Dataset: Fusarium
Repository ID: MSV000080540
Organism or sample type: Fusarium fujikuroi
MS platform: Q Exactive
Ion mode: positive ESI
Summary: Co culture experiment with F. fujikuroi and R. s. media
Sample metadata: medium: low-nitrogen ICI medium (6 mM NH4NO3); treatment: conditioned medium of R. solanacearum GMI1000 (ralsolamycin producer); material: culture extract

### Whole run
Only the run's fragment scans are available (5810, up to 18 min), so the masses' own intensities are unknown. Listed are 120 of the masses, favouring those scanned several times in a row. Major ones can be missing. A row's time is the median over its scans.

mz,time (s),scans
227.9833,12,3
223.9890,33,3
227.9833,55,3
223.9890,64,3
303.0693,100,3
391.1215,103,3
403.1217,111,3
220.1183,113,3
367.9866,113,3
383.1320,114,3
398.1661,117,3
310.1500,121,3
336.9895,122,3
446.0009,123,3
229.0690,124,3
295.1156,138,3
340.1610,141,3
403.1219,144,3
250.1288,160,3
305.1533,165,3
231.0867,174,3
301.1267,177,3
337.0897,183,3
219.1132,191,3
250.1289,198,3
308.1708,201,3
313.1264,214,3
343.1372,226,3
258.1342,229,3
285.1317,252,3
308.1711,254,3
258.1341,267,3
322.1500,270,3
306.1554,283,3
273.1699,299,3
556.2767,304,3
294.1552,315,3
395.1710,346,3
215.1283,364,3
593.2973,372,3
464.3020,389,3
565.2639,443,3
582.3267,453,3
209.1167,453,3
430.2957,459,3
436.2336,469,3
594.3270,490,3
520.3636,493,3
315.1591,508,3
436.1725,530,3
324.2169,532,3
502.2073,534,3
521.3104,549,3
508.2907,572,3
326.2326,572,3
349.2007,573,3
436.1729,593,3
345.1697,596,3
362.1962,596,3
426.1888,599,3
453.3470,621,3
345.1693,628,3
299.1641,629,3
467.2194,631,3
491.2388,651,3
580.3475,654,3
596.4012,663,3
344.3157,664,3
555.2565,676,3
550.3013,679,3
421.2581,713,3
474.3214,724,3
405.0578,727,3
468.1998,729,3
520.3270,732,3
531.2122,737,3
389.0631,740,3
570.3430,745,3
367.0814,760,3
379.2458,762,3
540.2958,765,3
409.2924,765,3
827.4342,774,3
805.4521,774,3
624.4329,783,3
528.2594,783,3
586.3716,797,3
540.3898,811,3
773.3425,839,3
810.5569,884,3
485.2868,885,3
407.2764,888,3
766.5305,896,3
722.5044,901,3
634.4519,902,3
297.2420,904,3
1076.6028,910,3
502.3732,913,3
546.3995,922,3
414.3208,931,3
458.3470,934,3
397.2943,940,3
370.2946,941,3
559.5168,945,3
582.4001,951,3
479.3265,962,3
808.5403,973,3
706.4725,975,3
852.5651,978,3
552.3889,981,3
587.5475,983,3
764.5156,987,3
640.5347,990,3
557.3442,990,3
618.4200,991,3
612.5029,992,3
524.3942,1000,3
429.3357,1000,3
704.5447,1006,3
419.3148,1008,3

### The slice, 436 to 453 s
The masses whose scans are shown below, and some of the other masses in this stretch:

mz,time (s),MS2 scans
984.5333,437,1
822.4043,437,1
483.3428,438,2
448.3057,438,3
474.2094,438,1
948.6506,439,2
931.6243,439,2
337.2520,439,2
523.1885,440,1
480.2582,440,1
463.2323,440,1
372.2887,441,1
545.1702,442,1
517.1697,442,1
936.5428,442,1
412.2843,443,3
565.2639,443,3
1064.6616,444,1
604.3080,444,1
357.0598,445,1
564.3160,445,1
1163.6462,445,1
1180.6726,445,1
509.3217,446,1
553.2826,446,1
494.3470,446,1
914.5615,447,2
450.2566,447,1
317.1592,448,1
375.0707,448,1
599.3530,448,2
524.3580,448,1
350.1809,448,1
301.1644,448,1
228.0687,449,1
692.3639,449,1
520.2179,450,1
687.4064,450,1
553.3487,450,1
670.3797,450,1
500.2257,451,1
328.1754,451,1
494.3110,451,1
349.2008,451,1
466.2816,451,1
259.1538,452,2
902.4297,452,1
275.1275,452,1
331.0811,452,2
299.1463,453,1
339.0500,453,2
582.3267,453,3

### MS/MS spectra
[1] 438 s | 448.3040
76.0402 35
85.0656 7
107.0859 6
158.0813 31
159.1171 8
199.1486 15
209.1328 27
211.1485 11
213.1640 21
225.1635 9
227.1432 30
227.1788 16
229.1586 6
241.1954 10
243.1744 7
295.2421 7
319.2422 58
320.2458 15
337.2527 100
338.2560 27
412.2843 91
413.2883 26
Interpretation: Putatively glycocholic acid (C26H43NO6, [M+H-H2O]+): C(C)(CCC(=O)NCC(=O)O)C1CCC2C3C(O)CC4CC(O)CCC4(C)C3CC(O)C12C No standard was run, so an isomer is possible. (Lipids and lipid-like molecules > Steroids and steroid derivatives).
Annotated peaks:
76.0402: C2H6NO2+
85.0656: C5H9O+
107.0859: C8H11+
158.0813: C7H12NO3+ (piece *C(C)CCC(=O)NCC(=O)O)
159.1171: C12H15+
199.1486: C15H19+
209.1328: C16H17+
211.1485: C16H19+
213.1640: C16H21+
225.1635: C17H21+
227.1432: C16H19O+
229.1586: C16H21O+
241.1954: C18H25+
295.2421: C22H31+ loss of C4H11NO5
319.2422: C24H31+
337.2527: C24H33O+
412.2843: C26H38NO3+ loss of 2 H2O

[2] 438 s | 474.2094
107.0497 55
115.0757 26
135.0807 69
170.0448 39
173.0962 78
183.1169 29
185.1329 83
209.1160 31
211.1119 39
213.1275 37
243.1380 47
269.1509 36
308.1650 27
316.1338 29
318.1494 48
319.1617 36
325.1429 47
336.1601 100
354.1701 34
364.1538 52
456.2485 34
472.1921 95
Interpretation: Small ions: 107.0497 C7H7O+.

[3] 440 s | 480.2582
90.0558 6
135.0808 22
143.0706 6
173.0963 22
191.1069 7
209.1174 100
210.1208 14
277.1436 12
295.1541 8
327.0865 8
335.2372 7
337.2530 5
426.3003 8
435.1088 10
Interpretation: Ion C25H38NO8+, likely [M+NH4]+ of C25H34O8; structure open.
Annotated peaks:
143.0706: C7H11O3+
173.0963: C12H13O+
191.1069: C12H15O2+
209.1174: C12H17O3+
277.1436: C16H21O4+
295.1541: C16H23O5+ loss of C9H15NO3
335.2372: C24H31O+
337.2530: C24H33O+ loss of CH5NO7

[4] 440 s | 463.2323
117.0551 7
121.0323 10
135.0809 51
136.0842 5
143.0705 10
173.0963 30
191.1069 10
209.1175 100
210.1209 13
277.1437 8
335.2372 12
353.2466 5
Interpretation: Elutes with scan 3, and the two masses fit one molecule, C25H34O8, as [M+NH4]+ there and [M+H]+ here. That would make the ion C25H35O8+.
Annotated peaks:
117.0551: C5H9O3+
143.0705: C7H11O3+
173.0963: C12H13O+
191.1069: C12H15O2+
209.1175: C12H17O3+
277.1437: C16H21O4+ loss of C9H14O4

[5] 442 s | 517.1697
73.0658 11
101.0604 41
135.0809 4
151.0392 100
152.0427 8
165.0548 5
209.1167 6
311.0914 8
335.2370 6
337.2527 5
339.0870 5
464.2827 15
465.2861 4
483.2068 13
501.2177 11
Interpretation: Best ion formula, uncertain: C26H29O11+.
Annotated peaks:
73.0658: C4H9O+
101.0604: C5H9O2+
151.0392: C8H7O3+
165.0548: C9H9O3+
209.1167: C12H17O3+
311.0914: C18H15O5+
339.0870: C19H15O6+ loss of C7H14O5

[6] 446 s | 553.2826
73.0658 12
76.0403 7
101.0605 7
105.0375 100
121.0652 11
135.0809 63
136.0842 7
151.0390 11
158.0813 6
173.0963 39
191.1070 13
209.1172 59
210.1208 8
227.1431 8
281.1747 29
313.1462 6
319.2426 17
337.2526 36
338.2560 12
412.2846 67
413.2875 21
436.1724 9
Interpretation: Small ions: 101.0605 C5H9O2+, 76.0403 C2H6NO2+, 73.0658 C4H9O+.

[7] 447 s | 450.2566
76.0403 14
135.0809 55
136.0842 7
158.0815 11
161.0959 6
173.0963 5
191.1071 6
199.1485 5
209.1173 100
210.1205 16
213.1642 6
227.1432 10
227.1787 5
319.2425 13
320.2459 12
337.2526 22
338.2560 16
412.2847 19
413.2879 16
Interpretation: Ion C25H37O7+, likely [M+H]+ of C25H36O7; structure open. Likely class: Benzene and substituted derivatives. What was isolated is the M+1 isotope of that ion.

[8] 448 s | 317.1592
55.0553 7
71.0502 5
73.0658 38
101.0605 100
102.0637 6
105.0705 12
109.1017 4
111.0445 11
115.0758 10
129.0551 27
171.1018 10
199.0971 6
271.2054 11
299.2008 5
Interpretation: Losses from the precursor: C6H10O4 to 171.1018. Formula candidates: C15H25O7+, score 0.68. If right, neutral C15H24O7, [M+H]+. If C15H25O7+: fragments: 199.0971 C10H15O4+, 171.1018 C9H15O3+, 129.0551 C6H9O3+, 115.0758 C6H11O2+, 111.0445 C6H7O2+, 109.1017 C8H13+, 105.0705 C8H9+, 101.0605 C5H9O2+, 73.0658 C4H9O+, 71.0502 C4H7O+, 55.0553 C4H7+.

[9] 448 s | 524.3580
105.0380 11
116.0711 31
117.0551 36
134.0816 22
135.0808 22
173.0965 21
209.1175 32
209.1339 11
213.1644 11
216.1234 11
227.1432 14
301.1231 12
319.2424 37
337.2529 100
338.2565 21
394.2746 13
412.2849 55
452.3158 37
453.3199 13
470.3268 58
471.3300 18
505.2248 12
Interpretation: Ion C29H50NO7+, likely [M+H]+ of C29H49NO7; structure open. Likely class: Steroids and steroid derivatives.
Annotated peaks:
116.0711: C5H10NO2+
117.0551: C5H9O3+
134.0816: C5H12NO3+
173.0965: C12H13O+
209.1175: C12H17O3+
209.1339: C16H17+
213.1644: C16H21+
216.1234: C10H18NO4+
227.1432: C16H19O+
394.2746: C26H36NO2+
412.2849: C26H38NO3+
452.3158: C29H42NO3+
470.3268: C29H44NO4+ loss of 3 H2O

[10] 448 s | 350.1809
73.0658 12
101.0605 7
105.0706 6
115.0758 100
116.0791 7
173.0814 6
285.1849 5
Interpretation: Ion C15H28NO8+, likely [M+NH4]+ of C15H24O8; structure open. This scan alone may not settle the call.
Annotated peaks:
73.0658: C4H9O+
101.0605: C5H9O2+
105.0706: C8H9+
115.0758: C6H11O2+
173.0814: C8H13O4+ loss of C7H15NO4

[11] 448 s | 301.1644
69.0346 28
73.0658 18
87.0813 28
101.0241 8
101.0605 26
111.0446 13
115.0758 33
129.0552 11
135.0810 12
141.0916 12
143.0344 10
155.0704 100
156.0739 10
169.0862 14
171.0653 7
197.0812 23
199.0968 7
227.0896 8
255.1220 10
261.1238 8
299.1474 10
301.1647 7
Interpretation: Best ion formula, uncertain: C15H25O6+.
Annotated peaks:
69.0346: C4H5O+
73.0658: C4H9O+
87.0813: C5H11O+
101.0241: C4H5O3+
101.0605: C5H9O2+
111.0446: C6H7O2+ loss of C9H18O4
115.0758: C6H11O2+ loss of C9H14O4
129.0552: C6H9O3+ loss of C9H16O3
141.0916: C8H13O2+ loss of C7H12O4
143.0344: C6H7O4+ loss of C9H18O2
155.0704: C8H11O3+ loss of C7H14O3
169.0862: C9H13O3+ loss of C6H12O3
171.0653: C8H11O4+ loss of C7H14O2
197.0812: C10H13O4+ loss of C5H12O2
199.0968: C10H15O4+ loss of C5H10O2
301.1647: C15H25O6+ (precursor)
Possible structures for C15H24O6 [M+H]+ (probability):
C=CCCCOC1CC(OC(C)=O)C(O)(C(C)=O)C(C)O1 (0.14)
C=C(C)C(=O)OC(C1COC(C)(C)O1)C1COC(C)(C)O1 (0.04)
other (0.82)

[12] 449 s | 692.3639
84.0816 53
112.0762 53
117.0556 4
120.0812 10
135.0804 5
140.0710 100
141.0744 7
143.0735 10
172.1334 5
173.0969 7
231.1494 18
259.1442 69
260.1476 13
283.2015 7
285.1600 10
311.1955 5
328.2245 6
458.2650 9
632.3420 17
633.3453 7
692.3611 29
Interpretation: Best ion formula, uncertain: C34H55NNaO12+. This ion alone may not settle the call.
Annotated peaks:
84.0816: C5H10N+
112.0762: C6H10NO+
117.0556: C5H9O3+
120.0812: C8H10N+
140.0710: C7H10NO2+
172.1334: C9H18NO2+
173.0969: C12H13O+
328.2245: C19H31NNaO2+
632.3420: C32H51NNaO10+ loss of C2H4O2
692.3611: C34H55NNaO12+ (precursor)

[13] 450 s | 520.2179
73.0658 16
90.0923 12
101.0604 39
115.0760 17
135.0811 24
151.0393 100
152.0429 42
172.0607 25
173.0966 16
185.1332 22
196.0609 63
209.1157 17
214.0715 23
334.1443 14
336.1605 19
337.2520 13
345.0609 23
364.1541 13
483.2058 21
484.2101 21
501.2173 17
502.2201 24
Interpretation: Ion C26H34NO10+, likely [M+H]+ of C26H33NO10; structure open. This scan alone may not settle the call.
Annotated peaks:
73.0658: C4H9O+
90.0923: C4H12NO+
101.0604: C5H9O2+
115.0760: C6H11O2+
151.0393: C8H7O3+
172.0607: C7H10NO4+
173.0966: C12H13O+
185.1332: C14H17+
196.0609: C9H10NO4+
214.0715: C9H12NO5+
336.1605: C21H22NO3+ loss of C5H12O7
345.0609: C17H13O8+ loss of C9H21NO2
364.1541: C19H24O7+•

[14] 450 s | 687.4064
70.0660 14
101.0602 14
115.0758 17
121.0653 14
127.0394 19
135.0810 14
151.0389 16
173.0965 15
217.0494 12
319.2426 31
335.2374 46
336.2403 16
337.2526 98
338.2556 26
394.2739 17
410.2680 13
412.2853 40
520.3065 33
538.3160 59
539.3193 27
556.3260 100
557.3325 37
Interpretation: Best ion formula, uncertain: C34H59N2O12+. This ion alone may not settle the call.
Annotated peaks:
70.0660: C4H8N+
101.0602: C5H9O2+
115.0758: C6H11O2+
127.0394: C6H7O3+
151.0389: C8H7O3+
173.0965: C12H13O+
217.0494: C12H9O4+
319.2426: C24H31+
335.2374: C24H31O+
337.2526: C24H33O+
394.2739: C23H38O5+•
410.2680: C23H38O6+•
412.2853: C23H40O6+•
520.3065: C29H44O8+•
538.3160: C32H44NO6+

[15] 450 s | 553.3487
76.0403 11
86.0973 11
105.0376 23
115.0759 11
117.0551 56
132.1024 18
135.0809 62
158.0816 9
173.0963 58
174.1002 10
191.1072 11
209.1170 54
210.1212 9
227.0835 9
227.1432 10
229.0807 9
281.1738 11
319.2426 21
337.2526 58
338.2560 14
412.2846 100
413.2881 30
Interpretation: Best ion formula, uncertain: C29H49N2O8+. This ion alone may not settle the call.
Annotated peaks:
76.0403: C2H6NO2+
86.0973: C5H12N+
115.0759: C6H11O2+
117.0551: C5H9O3+
132.1024: C6H14NO2+
158.0816: C7H12NO3+
173.0963: C12H13O+
191.1072: C12H15O2+
209.1170: C12H17O3+
227.1432: C16H19O+
412.2846: C26H38NO3+

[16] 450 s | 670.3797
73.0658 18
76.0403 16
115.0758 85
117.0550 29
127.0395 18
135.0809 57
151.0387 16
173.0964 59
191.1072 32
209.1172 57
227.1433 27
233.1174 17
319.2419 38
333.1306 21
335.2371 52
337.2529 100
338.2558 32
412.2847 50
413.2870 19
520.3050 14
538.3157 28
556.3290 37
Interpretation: Ion C34H56NO12+, likely [M+H]+ of C34H55NO12; structure open. Likely class: Steroids and steroid derivatives.
Annotated peaks:
73.0658: C4H9O+
76.0403: C2H6NO2+
115.0758: C6H11O2+
117.0550: C5H9O3+
127.0395: C6H7O3+
151.0387: C8H7O3+
173.0964: C12H13O+
191.1072: C12H15O2+
209.1172: C12H17O3+
227.1433: C16H19O+
233.1174: C14H17O3+
319.2419: C24H31+
335.2371: C24H31O+
337.2529: C24H33O+
412.2847: C26H38NO3+
556.3290: C32H46NO7+

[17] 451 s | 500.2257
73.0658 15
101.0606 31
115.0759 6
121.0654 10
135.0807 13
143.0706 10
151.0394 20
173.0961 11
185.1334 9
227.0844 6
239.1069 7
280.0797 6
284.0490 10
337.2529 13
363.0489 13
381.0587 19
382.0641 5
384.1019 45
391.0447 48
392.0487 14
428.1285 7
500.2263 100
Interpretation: Small ions: 115.0759 C6H11O2+, 101.0606 C5H9O2+, 73.0658 C4H9O+.

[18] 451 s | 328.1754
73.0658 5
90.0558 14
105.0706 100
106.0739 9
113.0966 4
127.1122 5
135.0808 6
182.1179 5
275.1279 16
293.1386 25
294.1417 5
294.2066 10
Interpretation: Best ion formula, uncertain: C16H26NO6+.
Annotated peaks:
73.0658: C4H9O+
105.0706: C8H9+
113.0966: C7H13O+
127.1122: C8H15O+
182.1179: C10H16NO2+ loss of C6H10O4
275.1279: C16H19O4+ loss of 2 H2O + NH3
293.1386: C16H21O5+ loss of H2O + NH3

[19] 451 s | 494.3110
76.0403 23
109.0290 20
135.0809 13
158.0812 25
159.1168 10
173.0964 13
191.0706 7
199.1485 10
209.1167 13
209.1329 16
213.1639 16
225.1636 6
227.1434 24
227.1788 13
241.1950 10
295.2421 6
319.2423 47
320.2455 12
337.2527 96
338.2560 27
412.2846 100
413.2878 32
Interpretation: Ion C27H44NO7+, likely [M+H]+ of C27H43NO7; structure open. Likely class: Steroids and steroid derivatives.
Annotated peaks:
76.0403: C2H6NO2+
109.0290: C6H5O2+
158.0812: C7H12NO3+
159.1168: C12H15+
173.0964: C12H13O+
191.0706: C11H11O3+
199.1485: C15H19+
209.1329: C16H17+
213.1639: C16H21+
225.1636: C17H21+
227.1434: C16H19O+
241.1950: C18H25+
295.2421: C22H31+ loss of C5H13NO7
319.2423: C24H31+
337.2527: C24H33O+
412.2846: C26H38NO3+
Possible structures for C27H43NO7 [M+H]+ (probability):
CC(CCC(=O)NCC(=O)O)C1CCC2C3C(O)CC4CC(OC=O)CCC4(C)C3CC(O)C12C (in silico) (0.07)
CC(CCC(=O)NCC(=O)O)C1CCC2C3C(OC=O)CC4CC(O)CCC4(C)C3CC(O)C12C (in silico) (0.03)
other (0.90)

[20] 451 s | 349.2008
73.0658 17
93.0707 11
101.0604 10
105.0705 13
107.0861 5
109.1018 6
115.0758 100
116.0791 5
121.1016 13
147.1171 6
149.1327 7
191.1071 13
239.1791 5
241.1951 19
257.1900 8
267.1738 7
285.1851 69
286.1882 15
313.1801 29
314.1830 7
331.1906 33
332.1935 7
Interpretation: The ion is C20H29O5+.
Annotated peaks:
73.0658: C4H9O+
93.0707: C7H9+
101.0604: C5H9O2+
105.0705: C8H9+
107.0861: C8H11+
109.1018: C8H13+
115.0758: C6H11O2+
121.1016: C9H13+
147.1171: C11H15+
149.1327: C11H17+
191.1071: C12H15O2+ loss of C8H14O3
239.1791: C18H23+ loss of C2H6O5
241.1951: C18H25+ loss of C2H4O5
257.1900: C18H25O+ loss of C2H4O4
267.1738: C19H23O+
285.1851: C19H25O2+ loss of CH2O2 + H2O
313.1801: C20H25O3+ loss of 2 H2O
331.1906: C20H27O4+ loss of H2O

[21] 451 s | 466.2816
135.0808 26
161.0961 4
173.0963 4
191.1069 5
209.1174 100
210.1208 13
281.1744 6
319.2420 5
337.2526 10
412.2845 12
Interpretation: Ion C25H40NO7+, likely [M+NH4]+ of C25H36O7; structure open. Likely class: Benzene and substituted derivatives.
Annotated peaks:
161.0961: C11H13O+
173.0963: C12H13O+
191.1069: C12H15O2+
209.1174: C12H17O3+
281.1744: C16H25O4+ loss of C9H15NO3
319.2420: C24H31+
337.2526: C24H33O+
412.2845: C23H40O6+•

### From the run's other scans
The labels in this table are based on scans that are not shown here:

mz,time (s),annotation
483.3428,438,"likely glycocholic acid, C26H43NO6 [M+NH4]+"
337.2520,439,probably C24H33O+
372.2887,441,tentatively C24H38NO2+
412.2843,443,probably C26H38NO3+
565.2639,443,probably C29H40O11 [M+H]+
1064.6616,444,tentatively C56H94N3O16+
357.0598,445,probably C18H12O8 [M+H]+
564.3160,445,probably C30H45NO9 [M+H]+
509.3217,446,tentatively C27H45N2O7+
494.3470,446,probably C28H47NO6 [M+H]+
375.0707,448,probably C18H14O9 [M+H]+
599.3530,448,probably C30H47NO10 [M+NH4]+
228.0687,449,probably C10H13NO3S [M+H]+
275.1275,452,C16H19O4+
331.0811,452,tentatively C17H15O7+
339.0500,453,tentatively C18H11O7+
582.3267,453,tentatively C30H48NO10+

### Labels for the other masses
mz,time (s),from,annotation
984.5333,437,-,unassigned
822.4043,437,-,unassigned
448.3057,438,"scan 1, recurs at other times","putatively glycocholic acid, C26H43NO6 [M+H-H2O]+ (perhaps background, or a peak's tail)"
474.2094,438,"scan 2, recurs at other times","unassigned (perhaps background, or a peak's tail)"
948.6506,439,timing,probably [2M+NH4]+ of the molecule that gives 483.3428 (likely glycocholic acid)
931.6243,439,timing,probably [2M+H]+ of the molecule that gives 483.3428 (likely glycocholic acid)
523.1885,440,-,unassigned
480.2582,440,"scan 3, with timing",probably [M+NH4]+ of the molecule that gives 463.2323 (C25H34O8)
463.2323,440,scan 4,probably C25H34O8 [M+H]+
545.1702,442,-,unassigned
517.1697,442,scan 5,tentatively C26H29O11+
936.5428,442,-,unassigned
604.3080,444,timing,probably [M+Na]+ of the molecule that gives 599.3530 (C30H47NO10)
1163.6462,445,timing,probably [2M+H]+ of the molecule that gives 599.3530 (C30H47NO10)
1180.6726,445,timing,probably [2M+NH4]+ of the molecule that gives 599.3530 (C30H47NO10)
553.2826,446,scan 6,unassigned
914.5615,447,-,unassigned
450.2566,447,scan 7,perhaps an isotope peak of C25H37O7+
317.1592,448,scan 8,unassigned
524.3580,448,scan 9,probably C29H49NO7 [M+H]+
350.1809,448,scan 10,probably C15H24O8 [M+NH4]+
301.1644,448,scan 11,tentatively C15H25O6+
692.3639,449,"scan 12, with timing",probably [M+Na]+ of the molecule that gives 670.3797 (C34H55NO12)
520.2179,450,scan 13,probably C26H33NO10 [M+H]+
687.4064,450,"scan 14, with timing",probably [M+NH4]+ of the molecule that gives 670.3797 (C34H55NO12)
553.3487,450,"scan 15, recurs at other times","tentatively C29H49N2O8+ (perhaps background, or a peak's tail)"
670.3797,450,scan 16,probably C34H55NO12 [M+H]+
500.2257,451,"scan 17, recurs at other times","unassigned (perhaps background, or a peak's tail)"
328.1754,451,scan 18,tentatively C16H26NO6+
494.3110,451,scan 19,probably C27H43NO7 [M+H]+
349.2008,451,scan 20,C20H29O5+
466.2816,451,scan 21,probably C25H36O7 [M+NH4]+
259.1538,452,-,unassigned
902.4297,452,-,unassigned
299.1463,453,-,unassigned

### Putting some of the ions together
- At 438 s, 3 masses probably come from one molecule, likely glycocholic acid (C26H43NO6): 483.3428 [M+NH4]+, 931.6243 [2M+H]+ and 948.6506 [2M+NH4]+.
- At 440 s, 2 masses probably come from one molecule, C25H34O8: 463.2323 [M+H]+ and 480.2582 [M+NH4]+.
- At 448 s, 4 masses probably come from one molecule, C30H47NO10: 599.3530 [M+NH4]+, 604.3080 [M+Na]+, 1163.6462 [2M+H]+ and 1180.6726 [2M+NH4]+.
- At 450 s, 3 masses probably come from one molecule, C34H55NO12: 670.3797 [M+H]+, 692.3639 [M+Na]+ and 687.4064 [M+NH4]+.